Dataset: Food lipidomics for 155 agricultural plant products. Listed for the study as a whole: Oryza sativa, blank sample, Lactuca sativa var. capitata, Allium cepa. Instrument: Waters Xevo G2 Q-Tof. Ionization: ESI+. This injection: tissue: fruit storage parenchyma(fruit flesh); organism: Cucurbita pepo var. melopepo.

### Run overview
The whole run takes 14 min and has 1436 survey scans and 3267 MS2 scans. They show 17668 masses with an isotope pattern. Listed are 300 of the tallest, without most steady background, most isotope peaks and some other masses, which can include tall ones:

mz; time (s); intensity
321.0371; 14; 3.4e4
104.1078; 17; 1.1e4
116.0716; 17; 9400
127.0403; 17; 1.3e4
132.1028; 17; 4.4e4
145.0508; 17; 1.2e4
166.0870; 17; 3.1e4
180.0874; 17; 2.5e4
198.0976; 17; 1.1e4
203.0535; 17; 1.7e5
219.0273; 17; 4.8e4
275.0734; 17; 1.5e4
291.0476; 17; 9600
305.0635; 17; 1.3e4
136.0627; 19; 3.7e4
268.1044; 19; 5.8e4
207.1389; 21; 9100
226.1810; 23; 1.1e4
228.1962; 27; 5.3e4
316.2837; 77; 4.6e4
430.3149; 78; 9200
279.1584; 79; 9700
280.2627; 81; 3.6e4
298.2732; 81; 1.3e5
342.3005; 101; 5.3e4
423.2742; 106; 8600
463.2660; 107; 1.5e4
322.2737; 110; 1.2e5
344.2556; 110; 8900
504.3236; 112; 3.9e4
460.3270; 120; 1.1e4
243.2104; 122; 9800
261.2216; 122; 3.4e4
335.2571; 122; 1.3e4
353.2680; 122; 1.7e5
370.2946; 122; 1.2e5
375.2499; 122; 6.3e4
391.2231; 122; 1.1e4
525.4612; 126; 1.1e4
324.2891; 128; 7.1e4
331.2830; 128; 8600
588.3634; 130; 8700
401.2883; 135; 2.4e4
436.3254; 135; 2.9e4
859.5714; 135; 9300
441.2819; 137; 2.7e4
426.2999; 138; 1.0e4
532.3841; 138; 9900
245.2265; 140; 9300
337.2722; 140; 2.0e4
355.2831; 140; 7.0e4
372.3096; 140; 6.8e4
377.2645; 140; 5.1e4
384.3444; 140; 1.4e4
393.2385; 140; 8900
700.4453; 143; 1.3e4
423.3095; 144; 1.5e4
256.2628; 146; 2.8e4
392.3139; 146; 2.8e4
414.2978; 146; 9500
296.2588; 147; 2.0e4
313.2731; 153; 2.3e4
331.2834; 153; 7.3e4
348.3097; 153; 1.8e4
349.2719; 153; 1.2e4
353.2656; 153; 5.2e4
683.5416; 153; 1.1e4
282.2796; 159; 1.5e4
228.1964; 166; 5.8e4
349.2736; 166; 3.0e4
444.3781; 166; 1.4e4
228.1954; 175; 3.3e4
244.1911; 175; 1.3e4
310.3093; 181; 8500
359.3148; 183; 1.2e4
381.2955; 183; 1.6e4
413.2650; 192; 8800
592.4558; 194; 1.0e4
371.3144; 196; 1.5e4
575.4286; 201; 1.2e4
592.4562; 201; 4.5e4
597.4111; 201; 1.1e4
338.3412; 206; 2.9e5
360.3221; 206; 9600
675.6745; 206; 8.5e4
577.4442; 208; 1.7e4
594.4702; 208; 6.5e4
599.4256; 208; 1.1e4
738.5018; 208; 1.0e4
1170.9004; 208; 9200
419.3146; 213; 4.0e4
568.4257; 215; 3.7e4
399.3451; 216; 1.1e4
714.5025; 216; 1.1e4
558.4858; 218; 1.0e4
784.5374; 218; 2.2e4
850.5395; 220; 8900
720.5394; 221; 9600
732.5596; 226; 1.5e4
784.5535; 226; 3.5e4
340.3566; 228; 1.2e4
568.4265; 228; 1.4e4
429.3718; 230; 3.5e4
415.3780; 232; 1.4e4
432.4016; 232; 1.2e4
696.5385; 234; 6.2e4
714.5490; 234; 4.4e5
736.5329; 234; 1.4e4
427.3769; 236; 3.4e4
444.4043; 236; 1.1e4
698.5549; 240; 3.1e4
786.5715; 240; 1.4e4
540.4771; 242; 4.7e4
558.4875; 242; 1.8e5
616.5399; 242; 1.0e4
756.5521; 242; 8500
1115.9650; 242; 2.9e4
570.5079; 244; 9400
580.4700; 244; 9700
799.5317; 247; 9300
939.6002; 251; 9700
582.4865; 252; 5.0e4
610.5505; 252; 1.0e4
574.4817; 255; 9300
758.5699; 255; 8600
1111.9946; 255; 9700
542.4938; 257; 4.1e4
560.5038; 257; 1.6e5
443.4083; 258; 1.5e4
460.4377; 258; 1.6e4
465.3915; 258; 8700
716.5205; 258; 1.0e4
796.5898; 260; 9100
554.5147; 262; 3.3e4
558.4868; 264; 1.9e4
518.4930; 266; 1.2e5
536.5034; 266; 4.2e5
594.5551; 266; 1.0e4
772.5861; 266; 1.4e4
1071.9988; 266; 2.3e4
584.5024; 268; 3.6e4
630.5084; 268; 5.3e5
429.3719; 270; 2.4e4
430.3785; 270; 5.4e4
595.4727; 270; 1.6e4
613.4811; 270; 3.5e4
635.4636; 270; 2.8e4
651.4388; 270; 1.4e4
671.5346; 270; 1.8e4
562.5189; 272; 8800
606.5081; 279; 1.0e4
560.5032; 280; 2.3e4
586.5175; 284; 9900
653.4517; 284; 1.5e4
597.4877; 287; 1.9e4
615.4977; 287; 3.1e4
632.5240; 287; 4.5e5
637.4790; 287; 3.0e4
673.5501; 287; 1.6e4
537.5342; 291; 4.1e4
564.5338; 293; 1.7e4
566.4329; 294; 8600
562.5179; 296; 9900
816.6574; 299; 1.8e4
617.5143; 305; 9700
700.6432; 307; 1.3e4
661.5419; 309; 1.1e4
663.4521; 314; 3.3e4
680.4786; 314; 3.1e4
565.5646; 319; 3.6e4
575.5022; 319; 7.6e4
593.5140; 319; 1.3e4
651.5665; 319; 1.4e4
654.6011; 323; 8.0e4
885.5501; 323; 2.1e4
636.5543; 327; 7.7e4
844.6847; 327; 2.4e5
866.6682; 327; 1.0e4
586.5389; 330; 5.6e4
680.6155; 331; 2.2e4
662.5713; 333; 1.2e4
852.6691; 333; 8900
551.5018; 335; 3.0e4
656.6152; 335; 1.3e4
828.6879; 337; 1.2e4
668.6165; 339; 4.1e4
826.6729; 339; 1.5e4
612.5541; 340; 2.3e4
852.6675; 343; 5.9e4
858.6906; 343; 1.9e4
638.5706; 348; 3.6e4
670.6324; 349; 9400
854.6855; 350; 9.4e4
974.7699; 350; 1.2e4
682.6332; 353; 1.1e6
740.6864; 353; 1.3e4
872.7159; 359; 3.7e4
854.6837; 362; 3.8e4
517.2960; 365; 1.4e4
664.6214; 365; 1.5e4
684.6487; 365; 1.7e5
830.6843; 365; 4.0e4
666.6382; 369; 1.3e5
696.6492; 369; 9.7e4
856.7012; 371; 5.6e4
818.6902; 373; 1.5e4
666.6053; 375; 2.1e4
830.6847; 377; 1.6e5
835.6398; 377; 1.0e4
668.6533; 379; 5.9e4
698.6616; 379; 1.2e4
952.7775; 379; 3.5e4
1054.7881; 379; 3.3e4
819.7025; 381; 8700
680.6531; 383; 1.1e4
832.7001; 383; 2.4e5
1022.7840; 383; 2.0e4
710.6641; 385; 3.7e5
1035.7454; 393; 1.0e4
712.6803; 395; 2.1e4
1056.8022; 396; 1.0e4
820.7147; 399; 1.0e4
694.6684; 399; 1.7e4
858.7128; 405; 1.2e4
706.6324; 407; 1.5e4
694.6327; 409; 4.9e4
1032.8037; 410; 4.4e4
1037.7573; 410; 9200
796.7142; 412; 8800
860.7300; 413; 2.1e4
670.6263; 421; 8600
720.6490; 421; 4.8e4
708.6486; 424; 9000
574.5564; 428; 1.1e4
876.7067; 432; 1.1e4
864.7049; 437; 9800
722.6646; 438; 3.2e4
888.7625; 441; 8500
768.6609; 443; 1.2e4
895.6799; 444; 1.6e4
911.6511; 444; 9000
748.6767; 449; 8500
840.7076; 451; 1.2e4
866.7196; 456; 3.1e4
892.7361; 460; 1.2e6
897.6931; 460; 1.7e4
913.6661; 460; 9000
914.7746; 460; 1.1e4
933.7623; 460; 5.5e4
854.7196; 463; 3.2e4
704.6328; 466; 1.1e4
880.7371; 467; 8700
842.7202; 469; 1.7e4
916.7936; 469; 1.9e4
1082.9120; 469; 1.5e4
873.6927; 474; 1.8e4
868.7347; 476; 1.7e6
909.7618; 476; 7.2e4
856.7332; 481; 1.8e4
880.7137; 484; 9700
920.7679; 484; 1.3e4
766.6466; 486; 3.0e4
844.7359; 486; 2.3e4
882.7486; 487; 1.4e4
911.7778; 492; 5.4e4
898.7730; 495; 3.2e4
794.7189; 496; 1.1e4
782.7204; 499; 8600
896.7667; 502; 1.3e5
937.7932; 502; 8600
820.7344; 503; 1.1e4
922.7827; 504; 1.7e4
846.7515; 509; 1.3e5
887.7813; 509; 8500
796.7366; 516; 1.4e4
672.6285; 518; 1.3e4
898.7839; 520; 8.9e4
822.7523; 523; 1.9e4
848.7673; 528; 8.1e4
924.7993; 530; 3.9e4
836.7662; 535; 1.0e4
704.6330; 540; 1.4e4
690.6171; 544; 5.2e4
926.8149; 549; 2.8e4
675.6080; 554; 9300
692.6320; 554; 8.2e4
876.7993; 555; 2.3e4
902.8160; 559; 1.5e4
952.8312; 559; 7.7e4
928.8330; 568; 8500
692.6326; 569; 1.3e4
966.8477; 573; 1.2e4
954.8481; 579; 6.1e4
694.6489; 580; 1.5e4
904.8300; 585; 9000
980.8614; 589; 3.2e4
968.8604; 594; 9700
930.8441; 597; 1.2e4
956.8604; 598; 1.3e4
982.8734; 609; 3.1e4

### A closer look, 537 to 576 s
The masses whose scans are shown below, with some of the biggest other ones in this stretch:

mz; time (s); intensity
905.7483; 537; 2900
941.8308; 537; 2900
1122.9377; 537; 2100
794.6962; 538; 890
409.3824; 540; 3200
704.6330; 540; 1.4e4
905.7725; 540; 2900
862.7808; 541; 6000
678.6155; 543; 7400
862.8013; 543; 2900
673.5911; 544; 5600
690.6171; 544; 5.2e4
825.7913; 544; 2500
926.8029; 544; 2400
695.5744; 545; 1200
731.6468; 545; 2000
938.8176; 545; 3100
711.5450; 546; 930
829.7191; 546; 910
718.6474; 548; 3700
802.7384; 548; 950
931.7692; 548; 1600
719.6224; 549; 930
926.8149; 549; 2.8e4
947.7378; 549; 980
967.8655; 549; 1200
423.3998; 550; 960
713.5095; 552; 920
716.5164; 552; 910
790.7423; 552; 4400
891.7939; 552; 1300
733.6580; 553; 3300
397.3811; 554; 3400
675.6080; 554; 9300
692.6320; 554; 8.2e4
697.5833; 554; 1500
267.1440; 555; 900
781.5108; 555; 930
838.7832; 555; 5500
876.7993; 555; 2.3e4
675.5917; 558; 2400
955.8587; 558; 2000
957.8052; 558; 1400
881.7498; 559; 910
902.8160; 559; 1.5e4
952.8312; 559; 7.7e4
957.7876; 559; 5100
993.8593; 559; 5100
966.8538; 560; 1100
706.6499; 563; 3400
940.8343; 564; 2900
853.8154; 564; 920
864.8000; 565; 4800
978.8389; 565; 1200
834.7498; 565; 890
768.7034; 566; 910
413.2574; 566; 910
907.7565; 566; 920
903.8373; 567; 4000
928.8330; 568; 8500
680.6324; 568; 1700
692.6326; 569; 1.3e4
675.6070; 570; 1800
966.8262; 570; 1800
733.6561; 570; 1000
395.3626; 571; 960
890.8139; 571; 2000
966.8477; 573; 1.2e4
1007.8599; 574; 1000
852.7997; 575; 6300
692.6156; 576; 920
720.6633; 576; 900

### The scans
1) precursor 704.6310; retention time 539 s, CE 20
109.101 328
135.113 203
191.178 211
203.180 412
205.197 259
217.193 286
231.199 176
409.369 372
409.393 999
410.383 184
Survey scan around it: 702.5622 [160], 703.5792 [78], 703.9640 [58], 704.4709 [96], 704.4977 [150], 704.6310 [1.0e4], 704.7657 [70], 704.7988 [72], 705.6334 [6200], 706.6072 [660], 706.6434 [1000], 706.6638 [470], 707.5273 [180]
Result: Best ion formula, uncertain: C48H82NO2+. A better scan would help confirm this. (p = 0.82).
Peak formulas, by exact mass:
- 109.101 C8H13+
- 191.178 C14H23+
- 203.180 C15H23+
- 217.193 C16H25+

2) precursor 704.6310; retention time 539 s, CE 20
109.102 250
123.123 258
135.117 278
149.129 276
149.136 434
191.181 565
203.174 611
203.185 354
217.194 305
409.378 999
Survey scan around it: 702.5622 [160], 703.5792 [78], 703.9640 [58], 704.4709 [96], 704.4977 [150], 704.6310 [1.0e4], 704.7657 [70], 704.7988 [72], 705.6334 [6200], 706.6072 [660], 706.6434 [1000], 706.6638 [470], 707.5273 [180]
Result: Best ion formula, uncertain: C48H82NO2+. Much of the strong signal is not assigned to this ion.

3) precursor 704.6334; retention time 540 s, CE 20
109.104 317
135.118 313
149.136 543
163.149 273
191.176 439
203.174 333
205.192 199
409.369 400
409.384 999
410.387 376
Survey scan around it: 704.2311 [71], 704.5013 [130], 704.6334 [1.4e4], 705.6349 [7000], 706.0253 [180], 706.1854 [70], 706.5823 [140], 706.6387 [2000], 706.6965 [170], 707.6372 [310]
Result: Best ion formula, uncertain: C48H82NO2+. A better scan would help confirm this. (p = 0.82).
Peak formulas, by exact mass:
- 135.118 C10H15+
- 163.149 C12H19+
- 409.384 C30H49+

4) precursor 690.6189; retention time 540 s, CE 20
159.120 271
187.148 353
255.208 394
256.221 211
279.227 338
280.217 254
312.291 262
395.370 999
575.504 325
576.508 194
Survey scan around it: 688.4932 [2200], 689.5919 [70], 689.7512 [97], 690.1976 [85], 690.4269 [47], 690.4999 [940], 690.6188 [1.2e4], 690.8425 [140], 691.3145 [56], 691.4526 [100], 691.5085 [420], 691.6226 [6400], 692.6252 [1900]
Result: Best ion formula, uncertain: C47H80NO2+. (p = 0.76).
Peak formulas, by exact mass:
- 187.148 C14H19+
- 312.291 C19H38NO2+
- 395.370 C29H47+

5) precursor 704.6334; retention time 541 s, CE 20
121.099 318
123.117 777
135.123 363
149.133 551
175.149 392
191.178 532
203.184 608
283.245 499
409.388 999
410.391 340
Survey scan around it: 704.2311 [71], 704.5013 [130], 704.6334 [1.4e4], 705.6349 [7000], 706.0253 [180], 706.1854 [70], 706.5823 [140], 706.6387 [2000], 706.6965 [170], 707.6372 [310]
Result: Best ion formula, uncertain: C48H82NO2+. (p = 0.57).
Peak formulas, by exact mass:
- 123.117 C9H15+
- 149.133 C11H17+
- 175.149 C13H19+
- 191.178 C14H23+
- 283.245 C21H31+

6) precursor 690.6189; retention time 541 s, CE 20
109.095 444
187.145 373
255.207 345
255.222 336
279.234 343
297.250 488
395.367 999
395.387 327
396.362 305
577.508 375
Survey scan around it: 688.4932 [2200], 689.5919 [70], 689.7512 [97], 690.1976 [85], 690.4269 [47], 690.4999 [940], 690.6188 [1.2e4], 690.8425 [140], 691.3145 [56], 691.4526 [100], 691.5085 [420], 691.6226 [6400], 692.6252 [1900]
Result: Best ion formula, uncertain: C47H80NO2+. A better scan would help confirm this. Much of the strong signal is not assigned to this ion.

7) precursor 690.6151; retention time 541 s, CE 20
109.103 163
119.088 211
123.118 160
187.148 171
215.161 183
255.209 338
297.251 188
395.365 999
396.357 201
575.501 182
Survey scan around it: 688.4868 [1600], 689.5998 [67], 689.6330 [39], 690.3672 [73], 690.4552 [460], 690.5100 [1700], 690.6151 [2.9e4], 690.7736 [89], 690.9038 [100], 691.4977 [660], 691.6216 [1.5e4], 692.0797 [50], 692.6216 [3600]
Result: Tentatively the lipid CE 20:4 (C47H76O2, [M+NH4]+). (p = 0.58).
Peak formulas, by exact mass:
- 123.118 C9H15+
- 187.148 C14H19+
- 255.209 C19H27+
- 395.365 C29H47+

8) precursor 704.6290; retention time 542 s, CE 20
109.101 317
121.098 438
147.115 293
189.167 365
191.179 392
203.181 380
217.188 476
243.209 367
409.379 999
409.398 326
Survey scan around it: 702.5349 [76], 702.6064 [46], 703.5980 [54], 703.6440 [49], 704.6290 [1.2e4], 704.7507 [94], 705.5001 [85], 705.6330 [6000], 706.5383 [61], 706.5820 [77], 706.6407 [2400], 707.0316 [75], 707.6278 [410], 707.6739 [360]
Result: Best ion formula, uncertain: C48H82NO2+. A better scan would help confirm this. (p = 0.82).
Peak formulas, by exact mass:
- 109.101 C8H13+
- 191.179 C14H23+
- 203.181 C15H23+
- 243.209 C18H27+
- 409.379 C30H49+

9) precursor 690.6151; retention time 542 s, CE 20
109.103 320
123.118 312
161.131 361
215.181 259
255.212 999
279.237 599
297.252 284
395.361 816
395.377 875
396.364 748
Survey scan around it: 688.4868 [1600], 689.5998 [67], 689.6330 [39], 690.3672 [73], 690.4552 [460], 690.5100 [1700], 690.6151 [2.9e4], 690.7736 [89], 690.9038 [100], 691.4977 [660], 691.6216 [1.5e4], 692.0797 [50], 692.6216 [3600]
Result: Best ion formula, uncertain: C47H80NO2+. (p = 0.57).
Peak formulas, by exact mass:
- 109.103 C8H13+
- 123.118 C9H15+
- 215.181 C16H23+
- 255.212 C19H27+
- 396.364 C28H46N+

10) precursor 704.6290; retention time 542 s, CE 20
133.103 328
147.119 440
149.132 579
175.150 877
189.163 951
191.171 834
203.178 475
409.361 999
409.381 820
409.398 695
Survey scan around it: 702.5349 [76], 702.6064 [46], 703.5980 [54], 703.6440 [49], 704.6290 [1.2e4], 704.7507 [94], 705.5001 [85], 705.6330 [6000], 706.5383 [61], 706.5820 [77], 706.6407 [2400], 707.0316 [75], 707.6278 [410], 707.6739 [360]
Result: Best ion formula, uncertain: C48H82NO2+. Much of the strong signal is not assigned to this ion.

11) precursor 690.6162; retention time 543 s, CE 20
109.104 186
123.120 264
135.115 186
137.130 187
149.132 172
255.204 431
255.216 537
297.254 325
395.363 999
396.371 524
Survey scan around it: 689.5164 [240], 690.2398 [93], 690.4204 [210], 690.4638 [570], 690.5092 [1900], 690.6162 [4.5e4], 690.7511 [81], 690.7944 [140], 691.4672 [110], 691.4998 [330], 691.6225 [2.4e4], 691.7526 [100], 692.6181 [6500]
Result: C47H80NO2+; most likely C47H76O2 as [M+NH4]+. No structure assigned. Much of the strong signal is not assigned to this ion.

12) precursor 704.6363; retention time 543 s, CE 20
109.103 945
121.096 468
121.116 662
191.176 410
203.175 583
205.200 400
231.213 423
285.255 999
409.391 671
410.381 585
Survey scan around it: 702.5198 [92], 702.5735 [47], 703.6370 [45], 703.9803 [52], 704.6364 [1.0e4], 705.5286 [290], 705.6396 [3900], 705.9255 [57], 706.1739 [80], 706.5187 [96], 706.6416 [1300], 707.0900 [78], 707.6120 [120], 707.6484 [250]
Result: Best ion formula, uncertain: C48H82NO2+. A better scan would help confirm this. Much of the strong signal is not assigned to this ion.

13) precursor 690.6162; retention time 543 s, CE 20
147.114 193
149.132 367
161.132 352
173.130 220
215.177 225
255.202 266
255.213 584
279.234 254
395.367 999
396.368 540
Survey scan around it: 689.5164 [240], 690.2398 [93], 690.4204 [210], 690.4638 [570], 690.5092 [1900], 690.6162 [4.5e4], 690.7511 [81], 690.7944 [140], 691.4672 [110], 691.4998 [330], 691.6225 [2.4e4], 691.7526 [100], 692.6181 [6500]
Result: C47H80NO2+; most likely C47H76O2 as [M+NH4]+. No structure assigned. (p = 0.80). Likely class: Steroids and steroid derivatives.
Chance of each structure for C47H76O2 [M+NH4]+:
- CCC=CCC=CCC=CCCCCCCCCC(=O)OC1CCC2(C)C(=CCC3C2CCC2(C)C(C(C)C=CC(C)C(C)C)CCC32)C1 (0.14)
- CCC=CCC=CCC=CCC=CCCCCCC(=O)OC1CCC2(C)C(=CCC3C2CCC2(C)C(C(C)CCC(C)C(C)C)CCC32)C1 (0.06)
- not listed (0.80)
Peak formulas, by exact mass:
- 149.132 C11H17+
- 161.132 C12H17+
- 215.177 C16H23+
- 255.213 C19H27+
- 279.234 C18H31O2+
- 395.367 C29H47+

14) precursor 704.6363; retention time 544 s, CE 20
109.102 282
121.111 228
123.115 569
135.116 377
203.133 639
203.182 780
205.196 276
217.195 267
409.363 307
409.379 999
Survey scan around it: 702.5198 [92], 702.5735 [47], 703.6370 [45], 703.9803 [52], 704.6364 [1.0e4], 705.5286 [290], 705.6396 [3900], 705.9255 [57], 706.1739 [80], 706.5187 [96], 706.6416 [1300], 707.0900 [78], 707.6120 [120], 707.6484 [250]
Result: Best ion formula, uncertain: C48H82NO2+. A better scan would help confirm this. Much of the strong signal is not assigned to this ion.

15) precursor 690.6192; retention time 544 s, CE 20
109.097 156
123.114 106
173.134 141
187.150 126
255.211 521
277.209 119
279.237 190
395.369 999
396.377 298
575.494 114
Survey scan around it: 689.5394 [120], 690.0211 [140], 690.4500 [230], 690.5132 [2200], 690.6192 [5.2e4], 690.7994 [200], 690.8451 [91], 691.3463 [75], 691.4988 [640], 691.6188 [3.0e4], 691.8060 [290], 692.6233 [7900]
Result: Tentatively the lipid CE 20:4 (C47H76O2, [M+NH4]+). A better scan would help confirm this. (p = 0.54).
Peak formulas, by exact mass:
- 173.134 C13H17+
- 255.211 C19H27+
- 395.369 C29H47+

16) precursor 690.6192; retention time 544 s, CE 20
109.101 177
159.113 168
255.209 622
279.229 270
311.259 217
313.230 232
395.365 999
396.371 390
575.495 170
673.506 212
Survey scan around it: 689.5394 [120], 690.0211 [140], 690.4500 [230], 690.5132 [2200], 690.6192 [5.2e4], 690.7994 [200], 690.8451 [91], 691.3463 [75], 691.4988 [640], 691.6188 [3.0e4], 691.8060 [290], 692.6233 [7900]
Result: Best ion formula, uncertain: C47H80NO2+. (p = 0.67). Likely class: Steroids and steroid derivatives.
Peak formulas, by exact mass:
- 109.101 C8H13+
- 255.209 C19H27+
- 395.365 C29H47+

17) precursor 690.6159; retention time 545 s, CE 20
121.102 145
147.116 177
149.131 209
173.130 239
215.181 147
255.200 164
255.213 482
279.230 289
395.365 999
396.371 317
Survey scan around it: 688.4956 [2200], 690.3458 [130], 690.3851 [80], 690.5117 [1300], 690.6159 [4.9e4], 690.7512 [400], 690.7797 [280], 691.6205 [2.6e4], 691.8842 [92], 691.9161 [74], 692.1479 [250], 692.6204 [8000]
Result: [M+NH4]+ of C47H76O2; probably SE 29:2/18:3, CCC=CCC=CCC=CCCCCCCCC(=O)OC1CCC2(C)C(=CCC3C2CCC2(C)C(C(C)C=CC(CC)C(C)C)CCC32)C1 or a near isomer. (p = 0.82). Likely class: Steroids and steroid derivatives.
Chance of each structure for C47H76O2 [M+NH4]+:
- SE 29:2/18:3, CCC=CCC=CCC=CCCCCCCCC(=O)OC1CCC2(C)C(=CCC3C2CCC2(C)C(C(C)C=CC(CC)C(C)C)CCC32)C1 (0.36)
- CCC=CCC=CCC=CCCCCCCCCC(=O)OC1CCC2(C)C(=CCC3C2CCC2(C)C(C(C)C=CC(C)C(C)C)CCC32)C1 (0.19)
- not listed (0.45)
Peak formulas, by exact mass:
- 121.102 C9H13+
- 147.116 C11H15+
- 149.131 C11H17+
- 215.181 C16H23+
- 255.213 C19H27+
- 279.230 C18H31O2+
- 395.365 C29H47+

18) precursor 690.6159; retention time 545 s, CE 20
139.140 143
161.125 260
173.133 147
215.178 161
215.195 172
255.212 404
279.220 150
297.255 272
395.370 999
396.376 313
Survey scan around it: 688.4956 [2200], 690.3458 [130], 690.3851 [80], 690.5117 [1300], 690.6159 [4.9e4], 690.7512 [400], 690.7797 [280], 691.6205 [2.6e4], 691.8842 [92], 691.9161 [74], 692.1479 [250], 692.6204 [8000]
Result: Best ion formula, uncertain: C47H80NO2+. (p = 0.83). Likely class: Steroids and steroid derivatives.
Peak formulas, by exact mass:
- 173.133 C13H17+
- 215.178 C16H23+
- 255.212 C19H27+
- 297.255 C22H33+
- 395.370 C29H47+

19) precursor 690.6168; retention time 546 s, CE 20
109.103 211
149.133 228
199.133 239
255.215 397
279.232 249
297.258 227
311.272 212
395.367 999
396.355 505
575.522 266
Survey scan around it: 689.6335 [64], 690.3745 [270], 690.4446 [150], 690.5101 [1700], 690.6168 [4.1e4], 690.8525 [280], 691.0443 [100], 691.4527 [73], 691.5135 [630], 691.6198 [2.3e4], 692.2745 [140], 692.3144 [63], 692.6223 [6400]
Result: Tentatively the lipid CE 20:4 (C47H76O2, [M+NH4]+). (p = 0.58).
Peak formulas, by exact mass:
- 109.103 C8H13+
- 149.133 C11H17+
- 279.232 C18H31O2+
- 297.258 C22H33+
- 311.272 C23H35+
- 395.367 C29H47+
- 575.522 C41H67O+

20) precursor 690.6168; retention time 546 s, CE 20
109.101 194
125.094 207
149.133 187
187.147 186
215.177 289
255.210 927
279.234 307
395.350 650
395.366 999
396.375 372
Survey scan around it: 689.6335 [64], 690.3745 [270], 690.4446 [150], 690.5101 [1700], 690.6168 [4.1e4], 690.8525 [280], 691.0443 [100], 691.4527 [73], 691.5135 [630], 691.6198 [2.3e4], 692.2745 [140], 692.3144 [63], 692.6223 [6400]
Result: Best ion formula, uncertain: C47H80NO2+. (p = 0.59).
Peak formulas, by exact mass:
- 109.101 C8H13+
- 125.094 C8H13O+
- 149.133 C11H17+
- 187.147 C14H19+
- 255.210 C19H27+
- 279.234 C18H31O2+
- 395.366 C29H47+

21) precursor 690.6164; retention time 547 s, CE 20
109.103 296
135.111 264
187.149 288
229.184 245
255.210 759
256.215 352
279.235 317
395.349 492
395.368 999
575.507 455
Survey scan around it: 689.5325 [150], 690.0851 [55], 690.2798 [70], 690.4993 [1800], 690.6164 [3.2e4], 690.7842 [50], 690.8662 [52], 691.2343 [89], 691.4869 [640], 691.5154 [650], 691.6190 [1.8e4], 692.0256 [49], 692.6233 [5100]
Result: Best ion formula, uncertain: C47H80NO2+. Much of the strong signal is not assigned to this ion.

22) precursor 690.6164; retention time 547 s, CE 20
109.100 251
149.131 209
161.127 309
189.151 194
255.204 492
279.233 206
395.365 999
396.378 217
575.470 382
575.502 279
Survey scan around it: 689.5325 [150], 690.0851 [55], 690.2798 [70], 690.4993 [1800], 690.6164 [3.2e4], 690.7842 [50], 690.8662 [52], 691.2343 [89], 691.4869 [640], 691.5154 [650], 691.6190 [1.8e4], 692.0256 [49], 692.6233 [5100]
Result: Best ion formula, uncertain: C47H80NO2+. (p = 0.88). Likely class: Steroids and steroid derivatives.
Peak formulas, by exact mass:
- 109.100 C8H13+
- 149.131 C11H17+
- 279.233 C18H31O2+
- 395.365 C29H47+

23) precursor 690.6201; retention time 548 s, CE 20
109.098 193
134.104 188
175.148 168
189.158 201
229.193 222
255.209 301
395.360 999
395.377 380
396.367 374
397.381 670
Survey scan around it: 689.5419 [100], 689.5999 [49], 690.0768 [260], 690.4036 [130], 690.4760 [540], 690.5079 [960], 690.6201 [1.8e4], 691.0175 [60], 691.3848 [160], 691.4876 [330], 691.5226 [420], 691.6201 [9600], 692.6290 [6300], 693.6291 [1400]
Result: Best ion formula, uncertain: C47H80NO2+. Much of the strong signal is not assigned to this ion.

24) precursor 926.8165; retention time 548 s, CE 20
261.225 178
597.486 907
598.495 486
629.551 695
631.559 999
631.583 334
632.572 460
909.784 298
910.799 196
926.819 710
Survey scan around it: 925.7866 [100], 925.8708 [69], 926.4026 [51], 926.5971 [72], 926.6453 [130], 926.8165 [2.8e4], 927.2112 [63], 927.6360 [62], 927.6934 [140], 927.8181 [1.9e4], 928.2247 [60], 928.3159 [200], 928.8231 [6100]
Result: Ion formula C59H108NO6+; adduct and structure open. (p = 0.99). Likely class: Glycerolipids.
Peak formulas, by exact mass:
- 597.486 C39H65O4+
- 629.551 C41H73O4+
- 631.583 C38H79O6+
- 909.784 C59H105O6+
- 926.819 precursor

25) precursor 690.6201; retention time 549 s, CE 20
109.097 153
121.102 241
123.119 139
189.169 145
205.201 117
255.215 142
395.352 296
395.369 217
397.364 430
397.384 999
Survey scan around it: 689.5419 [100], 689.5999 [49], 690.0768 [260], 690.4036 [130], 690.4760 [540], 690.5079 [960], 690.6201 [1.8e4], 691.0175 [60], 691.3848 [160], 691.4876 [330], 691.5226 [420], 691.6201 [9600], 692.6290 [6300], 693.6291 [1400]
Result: Best ion formula, uncertain: C47H80NO2+. A better scan would help confirm this. (p = 0.87).
Peak formulas, by exact mass:
- 121.102 C9H13+
- 395.369 C29H47+
- 397.384 C29H49+

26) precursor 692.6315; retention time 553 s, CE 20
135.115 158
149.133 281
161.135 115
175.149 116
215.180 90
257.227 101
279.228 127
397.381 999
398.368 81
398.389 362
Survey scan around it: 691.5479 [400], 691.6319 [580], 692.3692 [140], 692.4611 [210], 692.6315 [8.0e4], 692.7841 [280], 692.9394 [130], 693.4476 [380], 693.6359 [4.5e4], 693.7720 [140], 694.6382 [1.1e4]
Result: C47H82NO2+; most likely C47H78O2 as [M+NH4]+. No structure assigned. (p = 0.92). Likely class: Steroids and steroid derivatives.
Chance of each structure for C47H78O2 [M+NH4]+:
- CCCCCC=CCC=CCC=CCCCCC(=O)OC1CCC2(C)C(=CCC3C2CCC2(C)C(C(C)CCC(CC)C(C)C)CCC32)C1 (0.46)
- not listed (0.54)
Peak formulas, by exact mass:
- 149.133 C11H17+
- 175.149 C13H19+
- 215.180 C16H23+
- 257.227 C19H29+
- 397.381 C29H49+

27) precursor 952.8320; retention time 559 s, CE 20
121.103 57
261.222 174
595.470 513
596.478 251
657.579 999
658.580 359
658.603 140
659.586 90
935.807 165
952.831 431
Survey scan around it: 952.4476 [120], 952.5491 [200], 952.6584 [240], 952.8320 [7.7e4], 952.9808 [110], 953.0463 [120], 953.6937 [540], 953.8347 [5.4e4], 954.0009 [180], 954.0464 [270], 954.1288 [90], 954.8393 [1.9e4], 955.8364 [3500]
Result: Ion formula C61H110NO6+; adduct and structure open. (p = 1.00). Likely class: Glycerolipids.
Peak formulas, by exact mass:
- 121.103 C9H13+
- 261.222 C18H29O+
- 595.470 C39H63O4+
- 657.579 C43H77O4+
- 935.807 C61H107O6+
- 952.831 precursor

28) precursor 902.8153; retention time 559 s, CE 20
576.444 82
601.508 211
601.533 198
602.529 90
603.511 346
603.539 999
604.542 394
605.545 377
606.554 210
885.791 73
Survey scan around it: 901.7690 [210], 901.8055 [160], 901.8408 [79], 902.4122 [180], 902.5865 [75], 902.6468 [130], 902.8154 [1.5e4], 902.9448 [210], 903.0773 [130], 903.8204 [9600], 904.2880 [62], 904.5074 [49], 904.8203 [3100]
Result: Ion formula C57H108NO6+; adduct and structure open. (p = 0.93). Likely class: Glycerolipids. A better scan would help confirm this.
Peak formulas, by exact mass:
- 603.539 C39H71O4+
- 605.545 C39H73O4+
- 885.791 C57H105O6+

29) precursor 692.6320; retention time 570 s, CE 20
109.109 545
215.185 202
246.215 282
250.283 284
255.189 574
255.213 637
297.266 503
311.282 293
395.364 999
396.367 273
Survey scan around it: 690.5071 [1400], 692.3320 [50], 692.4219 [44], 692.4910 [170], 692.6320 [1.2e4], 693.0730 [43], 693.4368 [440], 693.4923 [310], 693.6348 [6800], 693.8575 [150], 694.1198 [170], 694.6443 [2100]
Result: Best ion formula, uncertain: C47H82NO2+. Much of the strong signal is not assigned to this ion.

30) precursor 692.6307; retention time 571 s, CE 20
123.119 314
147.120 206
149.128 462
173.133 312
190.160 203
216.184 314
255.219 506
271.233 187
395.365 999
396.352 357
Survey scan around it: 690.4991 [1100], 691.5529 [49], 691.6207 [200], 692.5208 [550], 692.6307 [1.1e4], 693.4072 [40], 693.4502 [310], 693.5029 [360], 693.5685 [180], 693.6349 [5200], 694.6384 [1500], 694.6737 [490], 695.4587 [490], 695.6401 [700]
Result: Best ion formula, uncertain: C47H82NO2+. Much of the strong signal is not assigned to this ion.

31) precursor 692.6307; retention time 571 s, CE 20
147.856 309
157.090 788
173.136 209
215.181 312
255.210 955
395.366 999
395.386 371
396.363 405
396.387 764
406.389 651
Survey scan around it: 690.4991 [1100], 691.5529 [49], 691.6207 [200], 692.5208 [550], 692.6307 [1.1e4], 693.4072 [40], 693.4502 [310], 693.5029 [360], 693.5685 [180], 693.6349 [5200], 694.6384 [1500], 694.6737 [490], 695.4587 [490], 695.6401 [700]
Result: Best ion formula, uncertain: C47H82NO2+. (p = 0.61).
Peak formulas, by exact mass:
- 215.181 C16H23+
- 255.210 C19H27+
- 395.366 C29H47+
- 395.386 C26H51O2+
- 396.363 C28H46N+
- 396.387 C25H50NO2+

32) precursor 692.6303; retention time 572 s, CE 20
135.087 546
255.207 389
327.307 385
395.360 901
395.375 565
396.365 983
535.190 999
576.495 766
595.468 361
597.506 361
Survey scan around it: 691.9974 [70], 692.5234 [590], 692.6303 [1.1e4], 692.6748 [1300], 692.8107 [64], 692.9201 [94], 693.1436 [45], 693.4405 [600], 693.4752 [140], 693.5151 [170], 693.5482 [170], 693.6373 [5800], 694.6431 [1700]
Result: Best ion formula, uncertain: C47H82NO2+. A better scan would help confirm this. Much of the strong signal is not assigned to this ion.

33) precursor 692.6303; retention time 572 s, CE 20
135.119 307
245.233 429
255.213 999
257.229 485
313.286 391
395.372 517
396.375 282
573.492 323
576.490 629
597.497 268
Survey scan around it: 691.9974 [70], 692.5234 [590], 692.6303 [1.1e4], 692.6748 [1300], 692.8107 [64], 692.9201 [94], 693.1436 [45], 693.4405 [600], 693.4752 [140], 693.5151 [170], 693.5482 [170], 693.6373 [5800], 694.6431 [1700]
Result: Best ion formula, uncertain: C47H82NO2+. A better scan would help confirm this. Much of the strong signal is not assigned to this ion.

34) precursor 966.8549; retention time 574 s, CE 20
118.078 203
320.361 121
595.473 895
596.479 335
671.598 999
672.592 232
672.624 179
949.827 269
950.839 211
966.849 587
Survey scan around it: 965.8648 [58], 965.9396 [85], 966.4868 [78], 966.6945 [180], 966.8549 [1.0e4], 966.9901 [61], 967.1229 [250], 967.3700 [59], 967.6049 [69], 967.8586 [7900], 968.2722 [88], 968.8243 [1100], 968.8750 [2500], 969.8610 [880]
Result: Ion formula C62H112NO6+; adduct and structure open. (p = 0.97). Likely class: Glycerolipids. A better scan would help confirm this.
Peak formulas, by exact mass:
- 595.473 C39H63O4+
- 671.598 C44H79O4+
- 672.592 C43H78NO4+
- 672.624 C44H82NO3+
- 949.827 C62H109O6+
- 966.849 precursor

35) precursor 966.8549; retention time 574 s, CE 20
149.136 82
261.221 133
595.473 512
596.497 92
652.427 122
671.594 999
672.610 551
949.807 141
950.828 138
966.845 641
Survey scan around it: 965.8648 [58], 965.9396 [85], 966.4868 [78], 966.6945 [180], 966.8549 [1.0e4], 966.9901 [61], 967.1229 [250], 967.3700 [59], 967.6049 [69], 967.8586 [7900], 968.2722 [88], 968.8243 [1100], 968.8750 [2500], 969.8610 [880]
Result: Ion formula C62H112NO6+; adduct and structure open. (p = 0.94). Likely class: Glycerolipids. A better scan would help confirm this.
Peak formulas, by exact mass:
- 261.221 C18H29O+
- 595.473 C39H63O4+
- 671.594 C44H79O4+
- 672.610 C40H82NO6+
- 966.845 precursor

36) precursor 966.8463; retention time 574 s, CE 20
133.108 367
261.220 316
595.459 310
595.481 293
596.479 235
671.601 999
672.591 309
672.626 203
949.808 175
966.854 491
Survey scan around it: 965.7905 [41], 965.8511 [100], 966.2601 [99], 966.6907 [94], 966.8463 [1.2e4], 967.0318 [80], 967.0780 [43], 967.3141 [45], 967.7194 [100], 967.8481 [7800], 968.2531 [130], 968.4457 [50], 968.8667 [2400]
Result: Ion formula C62H112NO6+; adduct and structure open. (p = 0.99). Likely class: Glycerolipids.
Peak formulas, by exact mass:
- 261.220 C18H29O+
- 671.601 C44H79O4+
- 672.591 C43H78NO4+
- 672.626 C44H82NO3+
- 966.854 precursor

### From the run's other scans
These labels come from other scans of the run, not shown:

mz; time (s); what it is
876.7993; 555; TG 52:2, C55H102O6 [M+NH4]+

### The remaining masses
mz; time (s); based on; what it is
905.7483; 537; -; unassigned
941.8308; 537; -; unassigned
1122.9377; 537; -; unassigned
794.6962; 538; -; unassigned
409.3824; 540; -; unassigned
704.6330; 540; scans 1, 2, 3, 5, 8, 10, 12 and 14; tentatively C48H82NO2+
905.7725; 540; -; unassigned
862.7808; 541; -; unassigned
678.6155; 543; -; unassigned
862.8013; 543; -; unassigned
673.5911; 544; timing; probably [M+H]+ of the molecule that gives 690.6171 (likely SE 29:2/18:3 or an isomer)
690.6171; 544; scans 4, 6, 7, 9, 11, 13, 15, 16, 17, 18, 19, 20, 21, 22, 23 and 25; likely SE 29:2/18:3 or an isomer, C47H76O2 [M+NH4]+
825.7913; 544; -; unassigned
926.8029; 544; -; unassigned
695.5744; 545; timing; probably [M+Na]+ of the molecule that gives 690.6171 (likely SE 29:2/18:3 or an isomer)
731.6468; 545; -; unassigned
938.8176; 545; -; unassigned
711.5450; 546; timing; probably [M+K]+ of the molecule that gives 690.6171 (likely SE 29:2/18:3 or an isomer)
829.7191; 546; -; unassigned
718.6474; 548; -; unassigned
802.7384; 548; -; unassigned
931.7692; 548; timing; probably [M+Na]+ of the molecule that gives 926.8149 (C59H104O6)
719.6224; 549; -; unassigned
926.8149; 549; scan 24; C59H108NO6+, which with 931.7692 and 947.7378 fits [M+NH4]+ of C59H104O6
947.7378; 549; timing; probably [M+K]+ of the molecule that gives 926.8149 (C59H104O6)
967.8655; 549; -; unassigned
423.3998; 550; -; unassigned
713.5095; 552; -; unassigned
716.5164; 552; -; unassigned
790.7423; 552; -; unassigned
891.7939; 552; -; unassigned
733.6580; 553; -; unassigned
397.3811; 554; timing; probably an in-source fragment of the molecule that gives 692.6320 (C47H78O2)
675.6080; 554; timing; probably [M+H]+ of the molecule that gives 692.6320 (C47H78O2)
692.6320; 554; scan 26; probably C47H78O2 [M+NH4]+
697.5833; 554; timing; probably [M+Na]+ of the molecule that gives 692.6320 (C47H78O2)
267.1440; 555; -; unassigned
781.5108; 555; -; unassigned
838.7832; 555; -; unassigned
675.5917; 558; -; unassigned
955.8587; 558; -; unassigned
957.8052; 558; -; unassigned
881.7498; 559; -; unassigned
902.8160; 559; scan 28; probably C57H108NO6+
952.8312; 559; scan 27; C61H110NO6+
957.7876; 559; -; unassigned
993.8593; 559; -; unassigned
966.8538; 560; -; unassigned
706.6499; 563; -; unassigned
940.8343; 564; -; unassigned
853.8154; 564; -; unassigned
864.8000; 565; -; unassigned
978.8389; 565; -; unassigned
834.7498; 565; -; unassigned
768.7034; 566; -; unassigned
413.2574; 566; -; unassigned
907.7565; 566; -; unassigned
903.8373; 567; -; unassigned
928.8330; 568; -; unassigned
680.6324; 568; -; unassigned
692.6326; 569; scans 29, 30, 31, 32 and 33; tentatively C47H82NO2+ (the spectrum may be mixed)
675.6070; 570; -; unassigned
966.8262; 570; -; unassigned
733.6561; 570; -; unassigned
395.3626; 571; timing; probably an in-source fragment of the molecule that gives 692.6326 (tentatively C47H82NO2+)
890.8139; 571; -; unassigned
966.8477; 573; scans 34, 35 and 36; probably C62H112NO6+
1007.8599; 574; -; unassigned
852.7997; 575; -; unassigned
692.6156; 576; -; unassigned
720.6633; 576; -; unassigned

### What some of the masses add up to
- At 544 s, 4 masses probably come from one molecule, likely SE 29:2/18:3 or an isomer (C47H76O2): 690.6171 [M+NH4]+, 673.5911 [M+H]+, 695.5744 [M+Na]+ and 711.5450 [M+K]+.
- At 549 s, 3 masses probably come from one molecule, C59H104O6: 926.8149 [M+NH4]+, 931.7692 [M+Na]+ and 947.7378 [M+K]+.
- At 554 s, 4 masses probably come from one molecule, C47H78O2: 692.6320 [M+NH4]+, 675.6080 [M+H]+, 697.5833 [M+Na]+ and 397.3811 fragment.